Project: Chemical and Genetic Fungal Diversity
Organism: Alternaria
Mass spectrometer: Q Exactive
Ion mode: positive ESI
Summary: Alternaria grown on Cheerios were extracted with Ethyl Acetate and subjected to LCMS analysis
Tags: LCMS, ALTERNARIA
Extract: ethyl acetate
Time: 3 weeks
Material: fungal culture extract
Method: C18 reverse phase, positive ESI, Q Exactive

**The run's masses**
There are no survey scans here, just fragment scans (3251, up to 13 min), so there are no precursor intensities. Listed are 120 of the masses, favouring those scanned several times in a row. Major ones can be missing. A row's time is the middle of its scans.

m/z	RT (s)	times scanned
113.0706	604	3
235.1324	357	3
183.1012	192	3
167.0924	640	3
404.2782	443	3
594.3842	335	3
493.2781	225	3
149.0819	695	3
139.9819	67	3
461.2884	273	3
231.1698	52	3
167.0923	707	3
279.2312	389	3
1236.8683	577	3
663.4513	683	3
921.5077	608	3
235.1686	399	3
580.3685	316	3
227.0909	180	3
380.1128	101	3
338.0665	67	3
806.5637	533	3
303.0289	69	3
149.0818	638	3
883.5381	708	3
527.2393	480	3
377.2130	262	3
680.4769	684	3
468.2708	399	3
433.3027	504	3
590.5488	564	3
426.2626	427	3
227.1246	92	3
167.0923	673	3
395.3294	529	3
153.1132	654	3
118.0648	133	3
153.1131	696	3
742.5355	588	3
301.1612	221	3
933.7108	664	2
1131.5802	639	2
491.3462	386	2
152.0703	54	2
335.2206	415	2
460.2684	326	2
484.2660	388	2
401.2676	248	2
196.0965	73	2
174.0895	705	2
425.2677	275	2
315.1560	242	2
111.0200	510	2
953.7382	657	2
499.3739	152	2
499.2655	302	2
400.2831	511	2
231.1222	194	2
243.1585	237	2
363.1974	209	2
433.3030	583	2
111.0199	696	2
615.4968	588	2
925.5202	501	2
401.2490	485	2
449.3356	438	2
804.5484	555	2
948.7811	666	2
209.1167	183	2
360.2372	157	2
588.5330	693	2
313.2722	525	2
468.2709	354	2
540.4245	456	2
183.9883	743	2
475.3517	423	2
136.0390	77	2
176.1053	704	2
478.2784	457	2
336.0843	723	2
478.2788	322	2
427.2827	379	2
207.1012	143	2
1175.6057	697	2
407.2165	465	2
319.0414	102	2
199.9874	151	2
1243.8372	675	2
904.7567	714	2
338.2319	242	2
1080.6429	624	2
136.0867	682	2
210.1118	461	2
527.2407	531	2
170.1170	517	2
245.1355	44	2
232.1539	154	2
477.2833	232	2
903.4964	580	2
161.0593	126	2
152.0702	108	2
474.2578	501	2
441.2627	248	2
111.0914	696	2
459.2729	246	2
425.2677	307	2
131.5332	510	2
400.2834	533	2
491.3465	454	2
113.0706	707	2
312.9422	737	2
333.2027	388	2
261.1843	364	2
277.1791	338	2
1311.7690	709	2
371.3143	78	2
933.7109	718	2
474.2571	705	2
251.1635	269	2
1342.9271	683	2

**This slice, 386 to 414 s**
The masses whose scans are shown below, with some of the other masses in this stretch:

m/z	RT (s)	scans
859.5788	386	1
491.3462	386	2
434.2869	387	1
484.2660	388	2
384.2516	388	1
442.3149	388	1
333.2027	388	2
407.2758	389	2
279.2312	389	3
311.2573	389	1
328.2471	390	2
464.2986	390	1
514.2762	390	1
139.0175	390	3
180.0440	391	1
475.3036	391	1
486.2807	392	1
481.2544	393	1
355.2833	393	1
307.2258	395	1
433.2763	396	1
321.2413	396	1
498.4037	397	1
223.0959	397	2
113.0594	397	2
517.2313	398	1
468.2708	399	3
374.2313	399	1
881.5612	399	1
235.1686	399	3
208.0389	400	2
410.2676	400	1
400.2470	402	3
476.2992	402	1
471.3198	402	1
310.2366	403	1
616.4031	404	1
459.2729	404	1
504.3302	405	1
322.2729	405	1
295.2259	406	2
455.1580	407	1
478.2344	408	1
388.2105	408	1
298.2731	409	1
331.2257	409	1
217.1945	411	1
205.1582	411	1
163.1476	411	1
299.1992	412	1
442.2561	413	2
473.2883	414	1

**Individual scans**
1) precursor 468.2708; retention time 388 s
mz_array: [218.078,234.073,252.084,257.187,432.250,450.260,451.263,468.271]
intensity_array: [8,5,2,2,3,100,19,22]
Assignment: C26H39NNaO5+; most likely C26H39NO5 as [M+Na]+. No structure assigned. Confidence 0.88.
Peak assignments:
  218.078 C10H13NNaO3+
  234.073 C10H13NNaO4+
  450.260 C26H37NNaO4+ (H2O lost)
  468.271 precursor

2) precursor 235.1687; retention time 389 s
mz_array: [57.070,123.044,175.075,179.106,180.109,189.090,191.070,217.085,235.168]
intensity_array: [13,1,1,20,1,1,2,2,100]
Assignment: [M+H]+ of C15H22O2, probably 3,5-Ditert-butyl-4-hydroxybenzaldehyde, CC(C)(C)c1cc(C=O)cc(C(C)(C)C)c1O. Confidence 0.88.
Peak assignments:
  57.070 C4H9+
  123.044 C7H7O2+
  179.106 C11H15O2+ (C4H8 lost)
  235.168 precursor
Ranked candidates for C15H22O2 [M+H]+:
  3,5-Ditert-butyl-4-hydroxybenzaldehyde, CC(C)(C)c1cc(C=O)cc(C(C)(C)C)c1O: 0.88
  3,5-Di-tert-butylsalicylaldehyde, CC(C)(C)c1cc(C=O)c(O)c(C(C)(C)C)c1: 0.06
  not listed: 0.06

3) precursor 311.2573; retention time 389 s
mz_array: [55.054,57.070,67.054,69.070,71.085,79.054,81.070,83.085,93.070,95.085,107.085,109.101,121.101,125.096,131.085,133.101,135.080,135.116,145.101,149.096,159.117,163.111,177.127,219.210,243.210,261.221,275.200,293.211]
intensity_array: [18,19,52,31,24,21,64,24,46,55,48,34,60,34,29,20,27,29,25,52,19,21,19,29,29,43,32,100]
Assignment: The ion is C19H35O3+. Confidence 1.00.
Peak assignments:
  55.054 C4H7+
  57.070 C4H9+
  67.054 C5H7+
  69.070 C5H9+
  71.085 C5H11+
  79.054 C6H7+
  81.070 C6H9+
  83.085 C6H11+
  93.070 C7H9+
  95.085 C7H11+
  107.085 C8H11+
  109.101 C8H13+
  121.101 C9H13+
  125.096 C8H13O+
  131.085 C10H11+
  133.101 C10H13+
  135.080 C9H11O+
  135.116 C10H15+
  145.101 C11H13+
  149.096 C10H13O+
  159.117 C12H15+
  163.111 C11H15O+
  219.210 C16H27+ (C3H8O3 lost)
  243.210 C18H27+
  261.221 C18H29O+

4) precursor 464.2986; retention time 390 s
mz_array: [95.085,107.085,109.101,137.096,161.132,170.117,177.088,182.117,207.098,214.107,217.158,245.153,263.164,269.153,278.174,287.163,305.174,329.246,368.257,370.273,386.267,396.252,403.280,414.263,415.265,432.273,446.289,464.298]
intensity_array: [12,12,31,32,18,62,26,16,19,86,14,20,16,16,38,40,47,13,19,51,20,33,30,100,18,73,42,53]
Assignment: The ion is C26H42NO6+. Confidence 0.99.
Peak assignments:
  95.085 C7H11+
  107.085 C8H11+
  109.101 C8H13+
  137.096 C9H13O+
  161.132 C12H17+
  170.117 C9H16NO2+
  182.117 C10H16NO2+
  214.107 C10H16NO4+
  217.158 C15H21O+
  245.153 C16H21O2+
  263.164 C16H23O3+
  278.174 C16H24NO3+
  287.163 C18H23O3+
  305.174 C18H25O4+
  329.246 C22H33O2+
  368.257 C24H34NO2+
  370.273 C24H36NO2+ (C2H6O4 lost)
  386.267 C24H36NO3+ (C2H6O3 lost)
  396.252 C25H34NO3+
  414.263 C25H36NO4+
  432.273 C25H38NO5+ (CH4O lost)
  446.289 C26H40NO5+ (H2O lost)
  464.298 precursor

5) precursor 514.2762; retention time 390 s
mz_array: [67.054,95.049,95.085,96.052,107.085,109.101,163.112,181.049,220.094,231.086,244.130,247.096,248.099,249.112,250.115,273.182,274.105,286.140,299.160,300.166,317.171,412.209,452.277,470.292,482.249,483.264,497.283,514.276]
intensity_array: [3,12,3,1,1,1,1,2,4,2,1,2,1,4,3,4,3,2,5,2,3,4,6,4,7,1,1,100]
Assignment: Best ion formula, uncertain: C27H41NNaO7+. Confidence 0.83.
Peak assignments:
  67.054 C5H7+
  95.049 C6H7O+
  95.085 C7H11+
  107.085 C8H11+
  109.101 C8H13+
  163.112 C11H15O+
  181.049 C9H9O4+
  220.094 C10H15NNaO3+
  231.086 C10H15O6+
  244.130 C13H19NNaO2+
  247.096 C14H15O4+
  249.112 C14H17O4+
  273.182 C16H26NaO2+
  274.105 C13H17NNaO4+
  286.140 C15H21NNaO3+
  299.160 C17H24NaO3+
  317.171 C17H26NaO4+
  412.209 C22H31NNaO5+
  452.277 C26H39NNaO4+ (CH2O3 lost)
  482.249 C26H37NNaO6+ (CH4O lost)
  514.276 precursor

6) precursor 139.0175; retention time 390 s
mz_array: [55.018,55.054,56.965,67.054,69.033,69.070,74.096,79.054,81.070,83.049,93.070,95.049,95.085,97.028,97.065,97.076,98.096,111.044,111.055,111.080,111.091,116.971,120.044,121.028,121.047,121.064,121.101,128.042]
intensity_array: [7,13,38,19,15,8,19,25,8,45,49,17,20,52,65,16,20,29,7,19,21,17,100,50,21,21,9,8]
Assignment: Probably not a sample metabolite as such: calcium adduct ion, CaC4H7N2O+. A better scan would help confirm this. Confidence 0.77.

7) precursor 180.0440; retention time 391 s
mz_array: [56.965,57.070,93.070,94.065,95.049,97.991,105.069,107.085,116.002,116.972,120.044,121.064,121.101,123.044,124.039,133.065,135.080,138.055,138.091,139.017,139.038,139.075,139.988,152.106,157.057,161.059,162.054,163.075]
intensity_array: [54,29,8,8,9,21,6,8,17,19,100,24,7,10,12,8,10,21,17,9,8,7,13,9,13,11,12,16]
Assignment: Fragments with one fitting formula: 105.069 C8H9+, 57.070 C4H9+.

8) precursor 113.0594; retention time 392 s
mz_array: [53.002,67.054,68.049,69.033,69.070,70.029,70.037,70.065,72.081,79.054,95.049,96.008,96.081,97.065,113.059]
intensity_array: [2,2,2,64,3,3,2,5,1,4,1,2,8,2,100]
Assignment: [M+H-H2O]+ of C6H10O3; best candidate, uncertain: (Hydroxyethyl)methacrylate, C=C(C)C(=O)OCCO. Confidence 0.67.
Peak assignments:
  69.033 C4H5O+ (C2H4O lost)
  69.070 C5H9+ (CO2 lost)
  113.059 precursor
Ranked candidates for C6H10O3 [M+H-H2O]+:
  (Hydroxyethyl)methacrylate, C=C(C)C(=O)OCCO: 0.67
  not listed: 0.33

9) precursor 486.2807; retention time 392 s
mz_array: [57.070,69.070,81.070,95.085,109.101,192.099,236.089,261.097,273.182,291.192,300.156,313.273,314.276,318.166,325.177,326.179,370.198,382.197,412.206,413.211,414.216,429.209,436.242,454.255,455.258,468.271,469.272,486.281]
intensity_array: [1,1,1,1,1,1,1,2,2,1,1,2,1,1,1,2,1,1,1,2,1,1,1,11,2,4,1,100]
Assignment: C26H41NNaO6+; most likely C26H41NO6 as [M+Na]+. No structure assigned. Confidence 0.99.
Peak assignments:
  57.070 C4H9+
  69.070 C5H9+
  81.070 C6H9+
  95.085 C7H11+
  109.101 C8H13+
  192.099 C9H15NNaO2+
  236.089 C10H15NNaO4+
  261.097 C12H16NNaO4+•
  273.182 C16H26NaO2+
  291.192 C16H28NaO3+
  300.156 C16H23NNaO3+
  313.273 C19H37O3+
  318.166 C16H25NNaO4+
  325.177 C19H26NaO3+
  370.198 C20H29NNaO4+
  382.197 C21H29NNaO4+
  454.255 C25H37NNaO5+ (CH4O lost)
  468.271 C26H39NNaO5+ (H2O lost)
  486.281 precursor

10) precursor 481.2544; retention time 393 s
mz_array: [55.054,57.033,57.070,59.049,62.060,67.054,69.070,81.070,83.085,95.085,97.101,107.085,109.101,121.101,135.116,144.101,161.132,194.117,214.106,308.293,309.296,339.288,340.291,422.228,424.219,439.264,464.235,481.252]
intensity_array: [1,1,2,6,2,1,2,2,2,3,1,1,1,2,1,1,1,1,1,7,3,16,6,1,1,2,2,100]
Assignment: The ion is C27H38NaO6+. Another ion of the same compound would help confirm this.

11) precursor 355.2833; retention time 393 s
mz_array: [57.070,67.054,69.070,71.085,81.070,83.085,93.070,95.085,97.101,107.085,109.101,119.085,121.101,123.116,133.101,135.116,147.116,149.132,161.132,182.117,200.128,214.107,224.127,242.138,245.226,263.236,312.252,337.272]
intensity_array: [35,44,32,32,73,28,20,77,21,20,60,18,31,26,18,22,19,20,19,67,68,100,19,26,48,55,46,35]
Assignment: The ion is C21H39O4+. Confidence 1.00.
Peak assignments:
  57.070 C4H9+
  67.054 C5H7+
  69.070 C5H9+
  71.085 C5H11+
  81.070 C6H9+
  83.085 C6H11+
  93.070 C7H9+
  95.085 C7H11+
  97.101 C7H13+
  107.085 C8H11+
  109.101 C8H13+
  119.085 C9H11+
  121.101 C9H13+
  123.116 C9H15+
  133.101 C10H13+
  135.116 C10H15+
  147.116 C11H15+
  149.132 C11H17+
  161.132 C12H17+
  245.226 C18H29+
  263.236 C18H31O+ (C3H8O3 lost)
  337.272 C21H37O3+ (H2O lost)

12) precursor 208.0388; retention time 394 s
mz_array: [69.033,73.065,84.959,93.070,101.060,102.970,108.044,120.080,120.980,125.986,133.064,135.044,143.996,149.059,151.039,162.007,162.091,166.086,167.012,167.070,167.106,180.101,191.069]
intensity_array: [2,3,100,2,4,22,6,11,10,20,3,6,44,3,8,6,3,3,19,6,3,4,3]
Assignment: Probably not a sample metabolite as such: calcium adduct ion, CaC7H10N3O2+. Confidence 0.80.

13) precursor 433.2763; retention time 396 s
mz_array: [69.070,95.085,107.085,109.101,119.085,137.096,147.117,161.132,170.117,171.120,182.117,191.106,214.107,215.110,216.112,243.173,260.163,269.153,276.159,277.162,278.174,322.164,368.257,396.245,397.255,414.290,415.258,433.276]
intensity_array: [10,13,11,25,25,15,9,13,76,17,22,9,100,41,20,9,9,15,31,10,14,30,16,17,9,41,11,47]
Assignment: Fragments with one fitting formula: 170.117 C9H16NO2+, 161.132 C12H17+, 147.117 C11H15+, 137.096 C9H13O+, 119.085 C9H11+, 109.101 C8H13+, 107.085 C8H11+, 95.085 C7H11+, 69.070 C5H9+.

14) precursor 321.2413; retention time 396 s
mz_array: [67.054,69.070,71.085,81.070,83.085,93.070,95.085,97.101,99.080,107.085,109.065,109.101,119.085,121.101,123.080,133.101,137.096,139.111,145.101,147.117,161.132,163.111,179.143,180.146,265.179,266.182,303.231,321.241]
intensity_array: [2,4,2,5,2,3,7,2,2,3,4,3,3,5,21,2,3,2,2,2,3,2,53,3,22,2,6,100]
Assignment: A weak lead: FA 20:4;O, C20H32O3, [M+H]+. Confidence 0.53.
Peak assignments:
  69.070 C5H9+
  71.085 C5H11+
  81.070 C6H9+
  93.070 C7H9+
  95.085 C7H11+
  99.080 C6H11O+
  107.085 C8H11+
  109.065 C7H9O+
  109.101 C8H13+
  119.085 C9H11+
  121.101 C9H13+
  123.080 C8H11O+
  133.101 C10H13+
  137.096 C9H13O+
  145.101 C11H13+
  161.132 C12H17+
  163.111 C11H15O+
  179.143 C12H19O+
  265.179 C16H25O3+ (C4H8 lost)
  303.231 C20H31O2+ (H2O lost)
  321.241 precursor

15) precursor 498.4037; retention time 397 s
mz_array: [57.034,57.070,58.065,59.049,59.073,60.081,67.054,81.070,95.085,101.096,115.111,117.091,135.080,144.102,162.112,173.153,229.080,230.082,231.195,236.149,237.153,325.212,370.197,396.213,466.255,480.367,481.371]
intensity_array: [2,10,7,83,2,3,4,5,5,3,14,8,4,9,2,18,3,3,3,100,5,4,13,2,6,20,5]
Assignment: Fragments with one fitting formula: 173.153 C10H21O2+, 144.102 C7H14NO2+, 117.091 C6H13O2+, 115.111 C7H15O+, 95.085 C7H11+, 59.049 C3H7O+, 58.065 C3H8N+, 57.070 C4H9+.

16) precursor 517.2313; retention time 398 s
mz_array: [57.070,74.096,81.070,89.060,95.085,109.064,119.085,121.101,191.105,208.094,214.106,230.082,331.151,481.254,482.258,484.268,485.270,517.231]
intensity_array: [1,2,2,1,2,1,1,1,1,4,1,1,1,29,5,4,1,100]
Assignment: C27H39ClNaO6+; most likely C27H39ClO6 as [M+Na]+. No structure assigned. Confidence 0.79.
Peak assignments:
  81.070 C6H9+
  95.085 C7H11+
  481.254 C27H38NaO6+ (HCl lost)
  517.231 precursor

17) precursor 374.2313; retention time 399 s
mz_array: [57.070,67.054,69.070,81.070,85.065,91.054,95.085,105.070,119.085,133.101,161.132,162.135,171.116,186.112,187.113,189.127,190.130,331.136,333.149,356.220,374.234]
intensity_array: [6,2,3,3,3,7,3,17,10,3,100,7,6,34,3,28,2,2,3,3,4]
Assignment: The ion is C22H32NO4+. Confidence 1.00.
Peak assignments:
  57.070 C4H9+
  91.054 C7H7+
  105.070 C8H9+
  119.085 C9H11+
  161.132 C12H17+
  171.116 C13H15+
  186.112 C9H16NO3+
  189.127 C13H17O+
  374.234 precursor

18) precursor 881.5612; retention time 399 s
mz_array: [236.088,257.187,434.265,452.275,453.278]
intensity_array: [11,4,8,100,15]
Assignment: Tentatively Antibiotic PF 1052, CCC(C)C1C(=O)C(=C(O)C2C3C(C)CC(C)CC3C=CC2C2(C)OC2C)C(=O)N1C or a related isomer (C26H39NO4, [2M+Na]+). Another ion of the same compound would help confirm this. Confidence 0.53.
Peak assignments:
  236.088 C10H15NNaO4+
  257.187 C16H26NaO+
  434.265 C26H37NNaO3+
  452.275 C26H39NNaO4+

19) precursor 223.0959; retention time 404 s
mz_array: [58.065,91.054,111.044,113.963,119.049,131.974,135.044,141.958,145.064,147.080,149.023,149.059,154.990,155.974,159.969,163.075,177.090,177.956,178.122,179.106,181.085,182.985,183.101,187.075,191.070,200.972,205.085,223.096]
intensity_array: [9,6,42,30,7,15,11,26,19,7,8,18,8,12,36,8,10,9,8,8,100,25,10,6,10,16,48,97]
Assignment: C12H15O4+; most likely C12H14O4 as [M+H]+. No structure assigned. Confidence 0.89.
Peak assignments:
  91.054 C7H7+
  111.044 C6H7O2+
  119.049 C8H7O+
  135.044 C8H7O2+ (C4H8O2 lost)
  145.064 C10H9O+ (C2H6O3 lost)
  147.080 C10H11O+ (C2H4O3 lost)
  149.023 C8H5O3+ (C4H10O lost)
  149.059 C9H9O2+ (C3H6O2 lost)
  163.075 C10H11O2+ (C2H4O2 lost)
  177.090 C11H13O2+ (CH2O2 lost)
  179.106 C11H15O2+ (CO2 lost)
  181.085 C10H13O3+ (C2H2O lost)
  187.075 C12H11O2+ (2 H2O lost)
  191.070 C11H11O3+ (CH4O lost)
  205.085 C12H13O3+ (H2O lost)
  223.096 precursor

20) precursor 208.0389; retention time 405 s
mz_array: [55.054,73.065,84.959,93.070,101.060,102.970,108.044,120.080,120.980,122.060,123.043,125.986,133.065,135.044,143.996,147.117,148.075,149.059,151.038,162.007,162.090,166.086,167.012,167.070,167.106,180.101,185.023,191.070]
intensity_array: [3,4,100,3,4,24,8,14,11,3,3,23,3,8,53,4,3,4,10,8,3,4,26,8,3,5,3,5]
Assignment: Probably not a sample metabolite as such: calcium adduct ion, CaC7H10N3O2+. A better scan would help confirm this. Confidence 0.79.

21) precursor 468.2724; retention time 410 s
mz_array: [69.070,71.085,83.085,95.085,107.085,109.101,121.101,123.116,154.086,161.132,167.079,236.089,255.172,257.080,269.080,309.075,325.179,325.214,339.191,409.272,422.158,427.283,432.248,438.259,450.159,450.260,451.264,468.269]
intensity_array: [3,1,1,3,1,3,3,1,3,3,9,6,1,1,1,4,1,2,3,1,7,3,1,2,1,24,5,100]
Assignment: C26H39NNaO5+; most likely C26H39NO5 as [M+Na]+. No structure assigned. Confidence 0.89.
Peak assignments:
  69.070 C5H9+
  71.085 C5H11+
  83.085 C6H11+
  95.085 C7H11+
  107.085 C8H11+
  109.101 C8H13+
  121.101 C9H13+
  123.116 C9H15+
  154.086 C8H12NO2+
  161.132 C12H17+
  236.089 C10H15NNaO4+
  255.172 C16H24NaO+
  257.080 C15H13O4+
  325.179 C21H25O3+
  325.214 C20H30NaO2+
  339.191 C20H28NaO3+
  438.259 C25H37NNaO4+ (CH2O lost)
  450.260 C26H37NNaO4+ (H2O lost)
  468.269 precursor

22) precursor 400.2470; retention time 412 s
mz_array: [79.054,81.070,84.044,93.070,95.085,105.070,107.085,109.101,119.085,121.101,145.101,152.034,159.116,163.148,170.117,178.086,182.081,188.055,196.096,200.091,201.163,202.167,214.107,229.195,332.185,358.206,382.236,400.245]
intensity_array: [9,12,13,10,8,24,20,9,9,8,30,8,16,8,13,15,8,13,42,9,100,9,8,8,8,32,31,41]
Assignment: [M+H]+ of C24H33NO4, probably Altersetin, CC=CC=CC1C=CC2CC(C)CCC2C1(C)C(O)=C1C(=O)NC(C(C)O)C1=O. Confidence 0.80. Class: Pyrrolines.
Peak assignments:
  79.054 C6H7+
  81.070 C6H9+
  84.044 C4H6NO+
  93.070 C7H9+
  95.085 C7H11+
  105.070 C8H9+
  107.085 C8H11+
  109.101 C8H13+
  119.085 C9H11+
  121.101 C9H13+
  145.101 C11H13+
  152.034 C7H6NO3+
  159.116 C12H15+
  163.148 C12H19+
  170.117 C9H16NO2+
  178.086 C10H12NO2+
  182.081 C9H12NO3+
  196.096 C10H14NO3+
  200.091 C9H14NO4+
  201.163 C15H21+
  214.107 C10H16NO4+
  229.195 C17H25+
  332.185 C19H26NO4+ (C5H8 lost)
  382.236 C24H32NO3+ (H2O lost)
  400.245 precursor
Ranked candidates for C24H33NO4 [M+H]+:
  Altersetin, CC=CC=CC1C=CC2CC(C)CCC2C1(C)C(O)=C1C(=O)NC(C(C)O)C1=O: 0.80
  CC=CC=CC1C=CC2CC(C)CCC2C1(C)C(O)=C1C(=O)C(CO)N(C)C1=O: 0.10
  not listed: 0.10

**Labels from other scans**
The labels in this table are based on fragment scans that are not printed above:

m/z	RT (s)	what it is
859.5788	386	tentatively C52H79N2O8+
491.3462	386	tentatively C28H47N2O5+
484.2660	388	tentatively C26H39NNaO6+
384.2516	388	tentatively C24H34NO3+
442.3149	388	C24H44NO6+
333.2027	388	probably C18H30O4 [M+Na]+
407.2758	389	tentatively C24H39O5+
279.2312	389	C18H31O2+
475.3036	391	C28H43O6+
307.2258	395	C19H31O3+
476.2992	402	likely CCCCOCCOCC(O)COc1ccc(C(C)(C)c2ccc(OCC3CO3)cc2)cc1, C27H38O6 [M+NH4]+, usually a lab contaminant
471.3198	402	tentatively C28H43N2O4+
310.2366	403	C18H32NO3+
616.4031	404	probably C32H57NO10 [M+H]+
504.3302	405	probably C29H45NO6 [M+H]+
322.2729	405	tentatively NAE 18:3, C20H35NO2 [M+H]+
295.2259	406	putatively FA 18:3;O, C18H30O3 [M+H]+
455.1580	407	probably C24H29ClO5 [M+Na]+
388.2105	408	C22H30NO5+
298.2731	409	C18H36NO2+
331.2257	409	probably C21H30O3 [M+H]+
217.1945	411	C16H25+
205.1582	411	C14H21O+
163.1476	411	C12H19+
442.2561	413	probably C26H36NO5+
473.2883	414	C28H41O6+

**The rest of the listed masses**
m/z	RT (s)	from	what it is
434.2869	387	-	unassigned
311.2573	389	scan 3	C19H35O3+
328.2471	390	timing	probably [M+NH4]+ of the molecule that gives 333.2027 (C18H30O4)
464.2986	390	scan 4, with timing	probably [M+H]+ of the molecule that gives 486.2807 (C26H41NO6)
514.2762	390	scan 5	tentatively C27H41NNaO7+
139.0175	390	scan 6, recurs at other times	probably a calcium adduct ion (perhaps background, or a peak's tail)
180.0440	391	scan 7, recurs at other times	unassigned (perhaps background, or a peak's tail)
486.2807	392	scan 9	probably C26H41NO6 [M+Na]+
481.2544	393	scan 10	probably C27H38NaO6+
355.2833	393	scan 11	C21H39O4+
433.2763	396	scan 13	unassigned
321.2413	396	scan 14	tentatively FA 20:4;O, C20H32O3 [M+H]+
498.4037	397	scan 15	unassigned
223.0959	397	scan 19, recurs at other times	probably C12H14O4 [M+H]+ (perhaps background, or a peak's tail)
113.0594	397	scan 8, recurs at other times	tentatively (Hydroxyethyl)methacrylate, C6H10O3 [M+H-H2O]+, usually a lab contaminant (perhaps background, or a peak's tail)
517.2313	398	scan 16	probably C27H39ClO6 [M+Na]+
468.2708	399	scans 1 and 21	probably C26H39NO5 [M+Na]+
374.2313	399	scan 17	C22H32NO4+
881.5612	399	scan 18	tentatively Antibiotic PF 1052 or an isomer, C26H39NO4 [2M+Na]+
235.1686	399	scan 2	likely 3,5-Ditert-butyl-4-hydroxybenzaldehyde, C15H22O2 [M+H]+, usually a lab contaminant
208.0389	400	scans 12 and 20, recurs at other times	probably a calcium adduct ion (perhaps background, or a peak's tail)
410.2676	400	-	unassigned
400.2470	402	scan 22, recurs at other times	likely Altersetin, C24H33NO4 [M+H]+ (perhaps background, or a peak's tail)
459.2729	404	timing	probably [M+H]+ of the molecule that gives 476.2992 (C27H38O6), usually a lab contaminant
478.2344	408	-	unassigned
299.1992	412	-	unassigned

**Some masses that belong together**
- At 388 s, 2 masses probably come from one molecule, C18H30O4: 333.2027 [M+Na]+ and 328.2471 [M+NH4]+.
- At 392 s, 2 masses probably come from one molecule, C26H41NO6: 486.2807 [M+Na]+ and 464.2986 [M+H]+.
- At 402 s, 2 masses probably come from one molecule, likely CCCCOCCOCC(O)COc1ccc(C(C)(C)c2ccc(OCC3CO3)cc2)cc1 (C27H38O6), usually a lab contaminant: 476.2992 [M+NH4]+ and 459.2729 [M+H]+.